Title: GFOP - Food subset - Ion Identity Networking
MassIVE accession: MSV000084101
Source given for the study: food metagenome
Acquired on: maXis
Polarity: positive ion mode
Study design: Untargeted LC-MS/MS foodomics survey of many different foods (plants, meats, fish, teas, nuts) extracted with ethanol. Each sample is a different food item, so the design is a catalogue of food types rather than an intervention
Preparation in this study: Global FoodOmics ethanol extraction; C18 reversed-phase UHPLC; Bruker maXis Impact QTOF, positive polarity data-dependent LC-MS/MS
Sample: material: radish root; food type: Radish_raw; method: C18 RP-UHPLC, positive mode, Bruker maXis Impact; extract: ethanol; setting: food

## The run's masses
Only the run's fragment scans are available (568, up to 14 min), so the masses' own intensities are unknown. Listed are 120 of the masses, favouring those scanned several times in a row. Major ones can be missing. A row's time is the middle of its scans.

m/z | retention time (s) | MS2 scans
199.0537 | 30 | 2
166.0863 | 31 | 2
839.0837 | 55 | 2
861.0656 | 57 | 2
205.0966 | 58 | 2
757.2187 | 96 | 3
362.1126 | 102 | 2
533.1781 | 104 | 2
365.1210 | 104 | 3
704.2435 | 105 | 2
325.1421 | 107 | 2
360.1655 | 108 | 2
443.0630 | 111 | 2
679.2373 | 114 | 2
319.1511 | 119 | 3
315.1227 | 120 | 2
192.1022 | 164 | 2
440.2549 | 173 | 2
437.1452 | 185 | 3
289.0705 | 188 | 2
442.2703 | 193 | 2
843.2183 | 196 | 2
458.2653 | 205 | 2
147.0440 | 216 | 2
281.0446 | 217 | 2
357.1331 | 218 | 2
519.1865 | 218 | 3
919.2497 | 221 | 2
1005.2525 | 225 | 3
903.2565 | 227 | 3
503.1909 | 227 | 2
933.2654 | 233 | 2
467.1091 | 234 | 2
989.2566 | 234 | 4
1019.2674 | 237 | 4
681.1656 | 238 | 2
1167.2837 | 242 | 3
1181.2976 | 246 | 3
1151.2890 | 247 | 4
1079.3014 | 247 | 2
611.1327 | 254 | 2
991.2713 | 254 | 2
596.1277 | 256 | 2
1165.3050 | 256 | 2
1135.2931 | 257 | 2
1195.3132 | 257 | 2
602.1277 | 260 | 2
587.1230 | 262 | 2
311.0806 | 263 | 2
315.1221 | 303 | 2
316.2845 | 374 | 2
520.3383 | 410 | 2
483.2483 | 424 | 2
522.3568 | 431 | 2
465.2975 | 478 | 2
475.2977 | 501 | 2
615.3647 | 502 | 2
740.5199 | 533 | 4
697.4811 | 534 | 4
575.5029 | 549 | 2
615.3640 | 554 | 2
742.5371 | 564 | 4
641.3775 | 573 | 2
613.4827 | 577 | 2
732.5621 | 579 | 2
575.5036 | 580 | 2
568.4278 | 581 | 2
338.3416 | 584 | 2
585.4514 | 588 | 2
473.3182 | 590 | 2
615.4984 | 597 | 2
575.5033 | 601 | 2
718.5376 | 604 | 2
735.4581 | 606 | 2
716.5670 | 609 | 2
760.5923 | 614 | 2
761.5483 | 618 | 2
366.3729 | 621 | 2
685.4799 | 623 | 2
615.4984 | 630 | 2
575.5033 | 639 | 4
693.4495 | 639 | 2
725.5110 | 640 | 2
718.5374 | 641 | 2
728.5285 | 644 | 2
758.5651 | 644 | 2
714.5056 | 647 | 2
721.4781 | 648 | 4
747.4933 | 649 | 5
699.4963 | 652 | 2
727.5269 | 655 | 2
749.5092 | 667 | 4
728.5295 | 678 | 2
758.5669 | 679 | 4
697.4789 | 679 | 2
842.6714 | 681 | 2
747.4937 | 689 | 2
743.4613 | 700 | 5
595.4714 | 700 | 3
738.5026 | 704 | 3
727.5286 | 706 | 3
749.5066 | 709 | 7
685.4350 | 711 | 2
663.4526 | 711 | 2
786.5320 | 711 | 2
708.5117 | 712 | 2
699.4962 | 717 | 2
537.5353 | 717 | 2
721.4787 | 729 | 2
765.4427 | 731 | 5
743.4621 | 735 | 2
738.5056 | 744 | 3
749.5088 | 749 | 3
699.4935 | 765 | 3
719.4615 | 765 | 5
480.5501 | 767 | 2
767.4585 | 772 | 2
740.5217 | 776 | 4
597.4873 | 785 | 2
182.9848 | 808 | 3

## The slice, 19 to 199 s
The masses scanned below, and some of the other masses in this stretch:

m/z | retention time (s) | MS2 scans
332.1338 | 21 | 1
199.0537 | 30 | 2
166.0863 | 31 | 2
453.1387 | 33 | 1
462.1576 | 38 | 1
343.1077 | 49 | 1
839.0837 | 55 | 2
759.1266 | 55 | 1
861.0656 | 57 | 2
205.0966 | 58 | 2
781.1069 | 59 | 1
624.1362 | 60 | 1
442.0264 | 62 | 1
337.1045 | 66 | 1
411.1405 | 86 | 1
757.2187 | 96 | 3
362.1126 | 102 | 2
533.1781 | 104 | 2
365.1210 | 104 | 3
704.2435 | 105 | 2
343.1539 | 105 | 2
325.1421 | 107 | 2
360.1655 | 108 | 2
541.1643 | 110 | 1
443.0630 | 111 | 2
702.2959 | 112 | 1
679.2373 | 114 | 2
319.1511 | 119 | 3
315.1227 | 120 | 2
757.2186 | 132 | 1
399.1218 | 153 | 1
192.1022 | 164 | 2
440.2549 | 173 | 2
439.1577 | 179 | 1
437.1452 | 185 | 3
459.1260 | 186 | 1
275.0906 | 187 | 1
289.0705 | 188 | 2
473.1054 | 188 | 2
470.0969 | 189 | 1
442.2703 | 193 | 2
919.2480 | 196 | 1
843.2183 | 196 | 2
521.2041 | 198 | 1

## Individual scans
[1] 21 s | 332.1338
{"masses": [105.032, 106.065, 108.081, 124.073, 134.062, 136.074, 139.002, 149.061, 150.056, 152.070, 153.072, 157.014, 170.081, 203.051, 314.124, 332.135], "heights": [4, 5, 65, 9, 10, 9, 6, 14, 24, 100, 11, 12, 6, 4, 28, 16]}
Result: [M+H]+ of C14H21NO8; a weak lead is Pyridoxine + O-Hex, Cc1ncc(COC2OC(CO)C(O)C(O)C2O)c(CO)c1O or something close to it. (p = 0.66). Likely class: Pyridines and derivatives.
Possible structures for C14H21NO8 [M+H]+ (probability):
Pyridoxine + O-Hex, Cc1ncc(COC2OC(CO)C(O)C(O)C2O)c(CO)c1O 0.23
Cc1ncc(COCC2OC(O)C(O)C(O)C2O)c(CO)c1O 0.06
Cc1ncc(COC2(CO)OC(CO)C(O)C2O)c(CO)c1O 0.04
not listed 0.67
Assigned peaks:
332.135 C14H22NO8+ (precursor)
314.124 C14H20NO7+ (H2O lost)
170.081 C8H12NO3+ (C6H10O5 lost)
152.070 C8H10NO2+ (C6H12O6 lost)
108.081 C7H10N+
106.065 C7H8N+

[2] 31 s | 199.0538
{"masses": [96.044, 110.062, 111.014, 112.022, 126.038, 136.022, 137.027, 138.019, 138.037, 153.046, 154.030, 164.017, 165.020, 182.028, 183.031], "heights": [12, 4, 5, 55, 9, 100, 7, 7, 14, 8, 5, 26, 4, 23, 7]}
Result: [M+H]+ of C8H10N2O2S; best candidate, uncertain: 2-amino-3-pyridin-2-ylsulfanylpropanoic acid, NC(CSc1ccccn1)C(=O)O. (p = 0.54).
Possible structures for C8H10N2O2S [M+H]+ (probability):
2-amino-3-pyridin-2-ylsulfanylpropanoic acid, NC(CSc1ccccn1)C(=O)O 0.54
not listed 0.46
Assigned peaks:
182.028 C8H8NO2S+ (NH3 lost)
138.037 C7H8NS+ (CH3NO2 lost)
136.022 C7H6NS+ (CH5NO2 lost)
112.022 C5H6NS+ (C3H5NO2 lost)
96.044 C5H6NO+ (C3H5NOS lost)

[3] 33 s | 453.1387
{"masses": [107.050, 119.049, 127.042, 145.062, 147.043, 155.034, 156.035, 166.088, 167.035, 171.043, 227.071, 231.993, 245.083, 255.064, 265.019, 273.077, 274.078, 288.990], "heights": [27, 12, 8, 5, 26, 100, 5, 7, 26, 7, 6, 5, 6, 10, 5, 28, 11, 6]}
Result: C21H25O11+; most likely C21H24O11 as [M+H]+. No structure assigned. (p = 0.73).
Possible structures for C21H24O11 [M+H]+ (probability):
Leucopelargonidin 3-O-glucoside, OCC1OC(OC2C(O)c3c(O)cc(O)cc3OC2c2ccc(O)cc2)C(O)C(O)C1O 0.19
Precarthamin, OCC1OC(Oc2c(O)cc(O)c(C(O)C=Cc3ccc(O)cc3)c2O)C(O)C(O)C1O 0.11
OCC1OC(Oc2cc3c(c(O)c2O)CC(O)C(c2ccc(O)cc2)O3)C(O)C(O)C1O (in silico) 0.04
not listed 0.66
Assigned peaks:
273.077 C15H13O5+ (C6H12O6 lost)
265.019 C8H9O10+ (C13H16O lost)
227.071 C14H11O3+
167.035 C8H7O4+
155.034 C7H7O4+
119.049 C8H7O+
107.050 C7H7O+

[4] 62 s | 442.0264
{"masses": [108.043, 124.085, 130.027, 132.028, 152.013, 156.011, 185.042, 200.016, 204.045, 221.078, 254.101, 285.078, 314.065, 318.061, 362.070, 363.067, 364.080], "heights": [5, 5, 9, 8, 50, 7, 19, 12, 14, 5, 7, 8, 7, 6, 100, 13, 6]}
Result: [M+Na]+ of C12H21NO9S3; best candidate, uncertain: CSC=CCCC(=NOS(=O)(=O)O)SC1OC(CO)C(O)C(O)C1O. (p = 0.59).
Possible structures for C12H21NO9S3 [M+Na]+ (probability):
CSC=CCCC(=NOS(=O)(=O)O)SC1OC(CO)C(O)C(O)C1O 0.59
not listed 0.41
Assigned peaks:
362.070 C12H21NNaO6S2+ (SO3 lost)
285.078 C11H18NaO5S+ (CH3NO4S2 lost)
221.078 C10H14NaO4+
156.011 C6H6NO2S+
132.028 C4H6NO4+

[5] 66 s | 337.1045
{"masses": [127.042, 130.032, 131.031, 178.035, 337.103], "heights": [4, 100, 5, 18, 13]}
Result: The ion is C18H18NaO5+. This ion alone may not settle the call. Some main peaks are unassigned, so the spectrum may be mixed.

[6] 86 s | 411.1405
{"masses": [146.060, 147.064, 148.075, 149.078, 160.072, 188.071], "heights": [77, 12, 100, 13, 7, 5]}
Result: Formula: undetermined. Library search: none.

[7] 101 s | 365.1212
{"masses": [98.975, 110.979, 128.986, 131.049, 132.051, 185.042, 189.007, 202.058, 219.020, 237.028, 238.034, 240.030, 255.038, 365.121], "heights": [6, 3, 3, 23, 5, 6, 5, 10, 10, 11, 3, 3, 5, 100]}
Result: [M+Na]+ of C16H22O8; probably coniferin, COc1cc(C=CCO)ccc1OC1OC(CO)C(O)C(O)C1O or a near isomer.

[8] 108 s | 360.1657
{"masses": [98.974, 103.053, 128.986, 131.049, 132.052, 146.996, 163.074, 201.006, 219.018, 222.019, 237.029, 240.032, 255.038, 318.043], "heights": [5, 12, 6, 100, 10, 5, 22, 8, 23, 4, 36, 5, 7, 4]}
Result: Comes out with scan 7, and together they fit one molecule, C16H22O8, as [M+Na]+ there and [M+NH4]+ here. [M+NH4]+ of C16H22O8; a weak lead is coniferin, COc1cc(C=CCO)ccc1OC1OC(CO)C(O)C(O)C1O or something close to it. This ion alone may not settle the call. (p = 0.67).
Assigned peaks:
131.049 C9H7O+

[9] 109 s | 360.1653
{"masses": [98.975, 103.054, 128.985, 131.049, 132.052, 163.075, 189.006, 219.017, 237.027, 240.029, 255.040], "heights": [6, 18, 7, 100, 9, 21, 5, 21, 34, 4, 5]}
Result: Appears at about the same time as scan 7, and the two masses fit one molecule, C16H22O8, as [M+Na]+ there and [M+NH4]+ here. [M+NH4]+ of C16H22O8; a weak lead is coniferin, COc1cc(C=CCO)ccc1OC1OC(CO)C(O)C(O)C1O or something close to it. This ion alone may not settle the call. (p = 0.66).
Assigned peaks:
163.075 C10H11O2+ (C6H15NO6 lost)
131.049 C9H7O+
103.054 C8H7+

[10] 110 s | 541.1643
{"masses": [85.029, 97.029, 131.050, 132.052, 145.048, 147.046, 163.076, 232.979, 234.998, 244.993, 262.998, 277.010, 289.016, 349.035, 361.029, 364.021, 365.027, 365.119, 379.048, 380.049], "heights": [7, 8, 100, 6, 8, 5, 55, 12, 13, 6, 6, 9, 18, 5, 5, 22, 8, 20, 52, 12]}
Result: By mass alone: 97.029 C5H5O2+, 85.029 C4H5O2+. Formula: undetermined. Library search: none.

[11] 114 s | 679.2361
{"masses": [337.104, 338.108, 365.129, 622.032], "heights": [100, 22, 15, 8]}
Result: Formula candidates: C34H40NaO13+ 0.33. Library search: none.

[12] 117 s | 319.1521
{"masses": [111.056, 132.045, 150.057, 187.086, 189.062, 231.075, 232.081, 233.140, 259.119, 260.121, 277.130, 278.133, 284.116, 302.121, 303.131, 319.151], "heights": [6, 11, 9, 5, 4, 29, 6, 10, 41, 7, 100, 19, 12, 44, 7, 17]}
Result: Ion formula probably C14H19N6O3+. (p = 0.77).
Assigned peaks:
319.151 C14H19N6O3+ (precursor)
277.130 C13H17N4O3+ (CH2N2 lost)
259.119 C13H15N4O2+ (CH4N2O lost)
233.140 C12H17N4O+ (C2H2N2O2 lost)
231.075 C12H11N2O3+ (C2H8N4 lost)
187.086 C11H11N2O+ (C3H8N4O2 lost)
132.045 C8H6NO+ (C6H13N5O2 lost)
111.056 C5H7N2O+

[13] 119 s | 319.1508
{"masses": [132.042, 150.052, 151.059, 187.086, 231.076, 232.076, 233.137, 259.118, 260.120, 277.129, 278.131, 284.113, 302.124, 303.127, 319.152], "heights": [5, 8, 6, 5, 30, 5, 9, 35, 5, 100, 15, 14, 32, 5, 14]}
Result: Ion formula probably C14H19N6O3+. (p = 0.77).
Assigned peaks:
319.152 C14H19N6O3+ (precursor)
302.124 C14H16N5O3+ (NH3 lost)
284.113 C14H14N5O2+ (H2O + NH3 lost)
277.129 C13H17N4O3+ (CH2N2 lost)
259.118 C13H15N4O2+ (CH4N2O lost)
231.076 C12H11N2O3+ (C2H8N4 lost)
187.086 C11H11N2O+ (C3H8N4O2 lost)

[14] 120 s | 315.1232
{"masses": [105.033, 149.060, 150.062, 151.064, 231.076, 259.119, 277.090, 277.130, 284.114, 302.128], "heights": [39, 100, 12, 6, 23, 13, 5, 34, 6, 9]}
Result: Likely Diethylene glycol dibenzoate, O=C(OCCOCCOC(=O)c1ccccc1)c1ccccc1 (C18H18O5, [M+H]+). A better scan would help confirm this. (p = 0.70).
Possible structures for C18H18O5 [M+H]+ (probability):
Diethylene glycol dibenzoate, O=C(OCCOCCOC(=O)c1ccccc1)c1ccccc1 0.70
not listed 0.30
Assigned peaks:
149.060 C9H9O2+ (*CCOC(=O)c1ccccc1)
105.033 C7H5O+ benzoyl

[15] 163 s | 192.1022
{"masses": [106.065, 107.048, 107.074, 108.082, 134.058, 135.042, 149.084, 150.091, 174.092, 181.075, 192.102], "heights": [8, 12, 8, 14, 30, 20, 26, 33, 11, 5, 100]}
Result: The ion is C11H14NO2+. A better scan would help confirm this.

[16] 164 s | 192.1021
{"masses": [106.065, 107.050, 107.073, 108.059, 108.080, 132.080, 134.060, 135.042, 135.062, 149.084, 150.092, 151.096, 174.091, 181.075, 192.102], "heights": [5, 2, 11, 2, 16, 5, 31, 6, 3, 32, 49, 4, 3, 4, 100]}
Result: The ion is C11H14NO2+. (p = 0.98). Likely class: Pyridines and derivatives. A better scan would help confirm this.
Assigned peaks:
192.102 C11H14NO2+ (precursor)
174.091 C11H12NO+ (H2O lost)
149.084 C9H11NO+•
134.060 C8H8NO+ (C3H6O lost)
108.080 C7H10N+ (C4H4O2 lost)
107.073 C7H9N+•
107.050 C7H7O+ (C4H7NO lost)
106.065 C7H8N+ (C4H6O2 lost)

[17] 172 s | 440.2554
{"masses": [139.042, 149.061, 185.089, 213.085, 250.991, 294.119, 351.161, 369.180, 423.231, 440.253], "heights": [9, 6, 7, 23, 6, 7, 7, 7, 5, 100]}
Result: Ion formula probably C25H34N3O4+. A better scan would help confirm this.

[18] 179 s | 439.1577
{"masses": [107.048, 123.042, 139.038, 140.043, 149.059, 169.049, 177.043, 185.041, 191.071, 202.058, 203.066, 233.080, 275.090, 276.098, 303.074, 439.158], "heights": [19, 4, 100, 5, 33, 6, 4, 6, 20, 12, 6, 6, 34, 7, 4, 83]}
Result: C19H28NaO10+; most likely C19H28O10 as [M+Na]+. No structure assigned. A better scan would help confirm this. (p = 0.87).
Possible structures for C19H28O10 [M+Na]+ (probability):
COc1cc(C=CCO)ccc1OC(CO)COC1OC(CO)C(O)C(O)C1O 0.26
not listed 0.74
Assigned peaks:
439.158 C19H28NaO10+ (precursor)
275.090 C13H16NaO5+ (C6H12O5 lost)
233.080 C13H13O4+
191.071 C11H11O3+
185.041 C6H10NaO5+
169.049 C8H9O4+
139.038 C7H7O3+
123.042 C5H8NaO2+
107.048 C7H7O+

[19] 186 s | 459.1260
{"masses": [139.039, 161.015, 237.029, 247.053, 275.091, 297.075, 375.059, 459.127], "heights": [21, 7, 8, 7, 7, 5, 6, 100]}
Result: Ion formula probably C21H24NaO10+. (p = 0.70).
Assigned peaks:
459.127 C21H24NaO10+ (precursor)
297.075 C17H13O5+
275.091 C15H15O5+ (C6H9NaO5 lost)
139.039 C7H7O3+

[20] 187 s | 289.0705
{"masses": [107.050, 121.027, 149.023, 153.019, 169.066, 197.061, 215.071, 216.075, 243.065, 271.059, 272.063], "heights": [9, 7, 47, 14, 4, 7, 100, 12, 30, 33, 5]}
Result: [M+H]+ of C15H12O6; probably Dihydrokaempferol, O=C1c2c(O)cc(O)cc2OC(c2ccc(O)cc2)C1O or a near isomer. (p = 0.70).
Assigned peaks:
271.059 C15H11O5+ (H2O lost)
243.065 C14H11O4+ (CH2O2 lost)
215.071 C13H11O3+ (C2H2O3 lost)
197.061 C13H9O2+ (C2H4O4 lost)
169.066 C12H9O+ (C3H4O5 lost)
153.019 C7H5O4+ (C8H8O2 lost)
149.023 C8H5O3+ (C7H8O3 lost)
107.050 C7H7O+ (C8H6O5 lost)

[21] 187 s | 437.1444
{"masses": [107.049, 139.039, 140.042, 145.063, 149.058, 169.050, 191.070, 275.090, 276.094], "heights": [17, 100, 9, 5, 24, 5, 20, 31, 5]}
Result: [M+H]+ of C21H24O10; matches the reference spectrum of C1(CO)OC(Oc2cc(O)c3c(c2)OC(c2ccc(O)cc2)C(O)C3)C(O)C(O)C1O. No standard was run, so an isomer is possible. Compound class: Flavonoids.
Assigned peaks:
275.090 C15H15O5+ (C6H10O5 lost)
191.070 C11H11O3+
169.050 C8H9O4+
139.039 C7H7O3+
107.049 C7H7O+

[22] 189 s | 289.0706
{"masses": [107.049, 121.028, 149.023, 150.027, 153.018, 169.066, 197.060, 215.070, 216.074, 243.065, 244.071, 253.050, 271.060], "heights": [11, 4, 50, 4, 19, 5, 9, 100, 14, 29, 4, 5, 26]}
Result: [M+H]+ of C15H12O6; probably Dihydrokaempferol, O=C1c2c(O)cc(O)cc2OC(c2ccc(O)cc2)C1O or a near isomer. (p = 0.70).
Assigned peaks:
271.060 C15H11O5+ (H2O lost)
253.050 C15H9O4+ (2 H2O lost)
243.065 C14H11O4+ (CH2O2 lost)
215.070 C13H11O3+ (C2H2O3 lost)
197.060 C13H9O2+ (C2H4O4 lost)
169.066 C12H9O+ (C3H4O5 lost)
153.018 C7H5O4+ (C8H8O2 lost)
149.023 C8H5O3+ (C7H8O3 lost)
121.028 C7H5O2+ (C8H8O4 lost)
107.049 C7H7O+ (C8H6O5 lost)

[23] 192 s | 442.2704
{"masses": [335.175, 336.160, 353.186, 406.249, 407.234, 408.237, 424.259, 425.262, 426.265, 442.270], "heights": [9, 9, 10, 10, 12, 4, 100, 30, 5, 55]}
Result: C25H36N3O4+; most likely C25H35N3O4 as [M+H]+. No structure assigned. (p = 0.79).
Assigned peaks:
442.270 C25H36N3O4+ (precursor)
424.259 C25H34N3O3+ (H2O lost)
407.234 C25H31N2O3+ (H2O + NH3 lost)
406.249 C25H32N3O2+ (2 H2O lost)
353.186 C21H25N2O3+ (C4H11NO lost)

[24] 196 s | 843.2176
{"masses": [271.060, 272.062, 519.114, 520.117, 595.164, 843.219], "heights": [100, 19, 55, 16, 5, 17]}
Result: C36H43O23+; most likely C36H42O23 as [M+H]+. No structure assigned. (p = 0.70).
Assigned peaks:
843.219 C36H43O23+ (precursor)
595.164 C27H31O15+
519.114 C24H23O13+
271.060 C15H11O5+

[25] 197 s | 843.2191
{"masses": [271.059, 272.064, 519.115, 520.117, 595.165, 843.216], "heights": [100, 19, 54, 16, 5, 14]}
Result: C36H43O23+; most likely C36H42O23 as [M+H]+. No structure assigned. (p = 0.70).
Assigned peaks:
843.216 C36H43O23+ (precursor)
595.165 C27H31O15+
519.115 C24H23O13+
271.059 C15H11O5+

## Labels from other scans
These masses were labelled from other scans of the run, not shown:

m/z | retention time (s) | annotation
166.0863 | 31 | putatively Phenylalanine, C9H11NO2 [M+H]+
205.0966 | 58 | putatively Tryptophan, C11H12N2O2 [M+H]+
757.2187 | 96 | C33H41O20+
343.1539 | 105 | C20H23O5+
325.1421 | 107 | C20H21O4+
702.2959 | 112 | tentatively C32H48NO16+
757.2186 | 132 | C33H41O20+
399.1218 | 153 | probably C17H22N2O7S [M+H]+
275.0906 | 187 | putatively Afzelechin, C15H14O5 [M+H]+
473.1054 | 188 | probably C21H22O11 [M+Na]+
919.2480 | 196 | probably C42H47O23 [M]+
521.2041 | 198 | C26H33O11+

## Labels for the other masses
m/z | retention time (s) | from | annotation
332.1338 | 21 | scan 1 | tentatively Pyridoxine + O-Hex or an isomer, C14H21NO8 [M+H]+
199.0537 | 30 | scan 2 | tentatively 2-amino-3-pyridin-2-ylsulfanylpropanoic acid, C8H10N2O2S [M+H]+
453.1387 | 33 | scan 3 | probably C21H24O11 [M+H]+
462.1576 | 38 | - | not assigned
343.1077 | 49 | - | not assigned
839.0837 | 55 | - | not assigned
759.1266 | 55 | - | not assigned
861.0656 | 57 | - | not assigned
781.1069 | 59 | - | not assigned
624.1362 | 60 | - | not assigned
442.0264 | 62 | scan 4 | tentatively CSC=CCCC(=NOS(=O)(=O)O)SC1OC(CO)C(O)C(O)C1O, C12H21NO9S3 [M+Na]+
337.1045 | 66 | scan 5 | probably C18H18NaO5+ (the spectrum may be mixed)
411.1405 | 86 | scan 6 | not assigned
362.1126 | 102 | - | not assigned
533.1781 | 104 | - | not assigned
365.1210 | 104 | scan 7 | likely coniferin or an isomer, C16H22O8 [M+Na]+
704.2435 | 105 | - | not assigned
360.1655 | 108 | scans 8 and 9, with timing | probably [M+NH4]+ of the molecule that gives 365.1210 (likely coniferin or an isomer)
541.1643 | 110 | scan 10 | not assigned
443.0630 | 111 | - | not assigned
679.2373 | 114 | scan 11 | not assigned
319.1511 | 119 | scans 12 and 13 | tentatively C14H19N6O3+
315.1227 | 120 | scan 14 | likely Diethylene glycol dibenzoate, C18H18O5 [M+H]+, usually a lab contaminant
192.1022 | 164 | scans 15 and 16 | probably C11H14NO2+
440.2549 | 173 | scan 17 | tentatively C25H34N3O4+
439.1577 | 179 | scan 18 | probably C19H28O10 [M+Na]+
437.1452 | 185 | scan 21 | putatively OCC1OC(Oc2cc(O)c3c(c2)OC(c2ccc(O)cc2)C(O)C3)C(O)C(O)C1O or an isomer, C21H24O10 [M+H]+
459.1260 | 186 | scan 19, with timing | probably [M+Na]+ of the molecule that gives 437.1452 (C21H24O10)
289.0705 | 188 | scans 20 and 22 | likely Dihydrokaempferol or an isomer, C15H12O6 [M+H]+
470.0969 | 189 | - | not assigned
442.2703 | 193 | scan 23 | probably C25H35N3O4 [M+H]+
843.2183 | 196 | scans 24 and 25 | probably C36H42O23 [M+H]+

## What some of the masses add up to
- At 104 s, 2 masses probably come from one molecule, likely coniferin or an isomer (C16H22O8): 365.1210 [M+Na]+ and 360.1655 [M+NH4]+.
- At 185 s, 2 masses probably come from one molecule, putatively OCC1OC(Oc2cc(O)c3c(c2)OC(c2ccc(O)cc2)C(O)C3)C(O)C(O)C1O or an isomer (C21H24O10): 437.1452 [M+H]+ and 459.1260 [M+Na]+.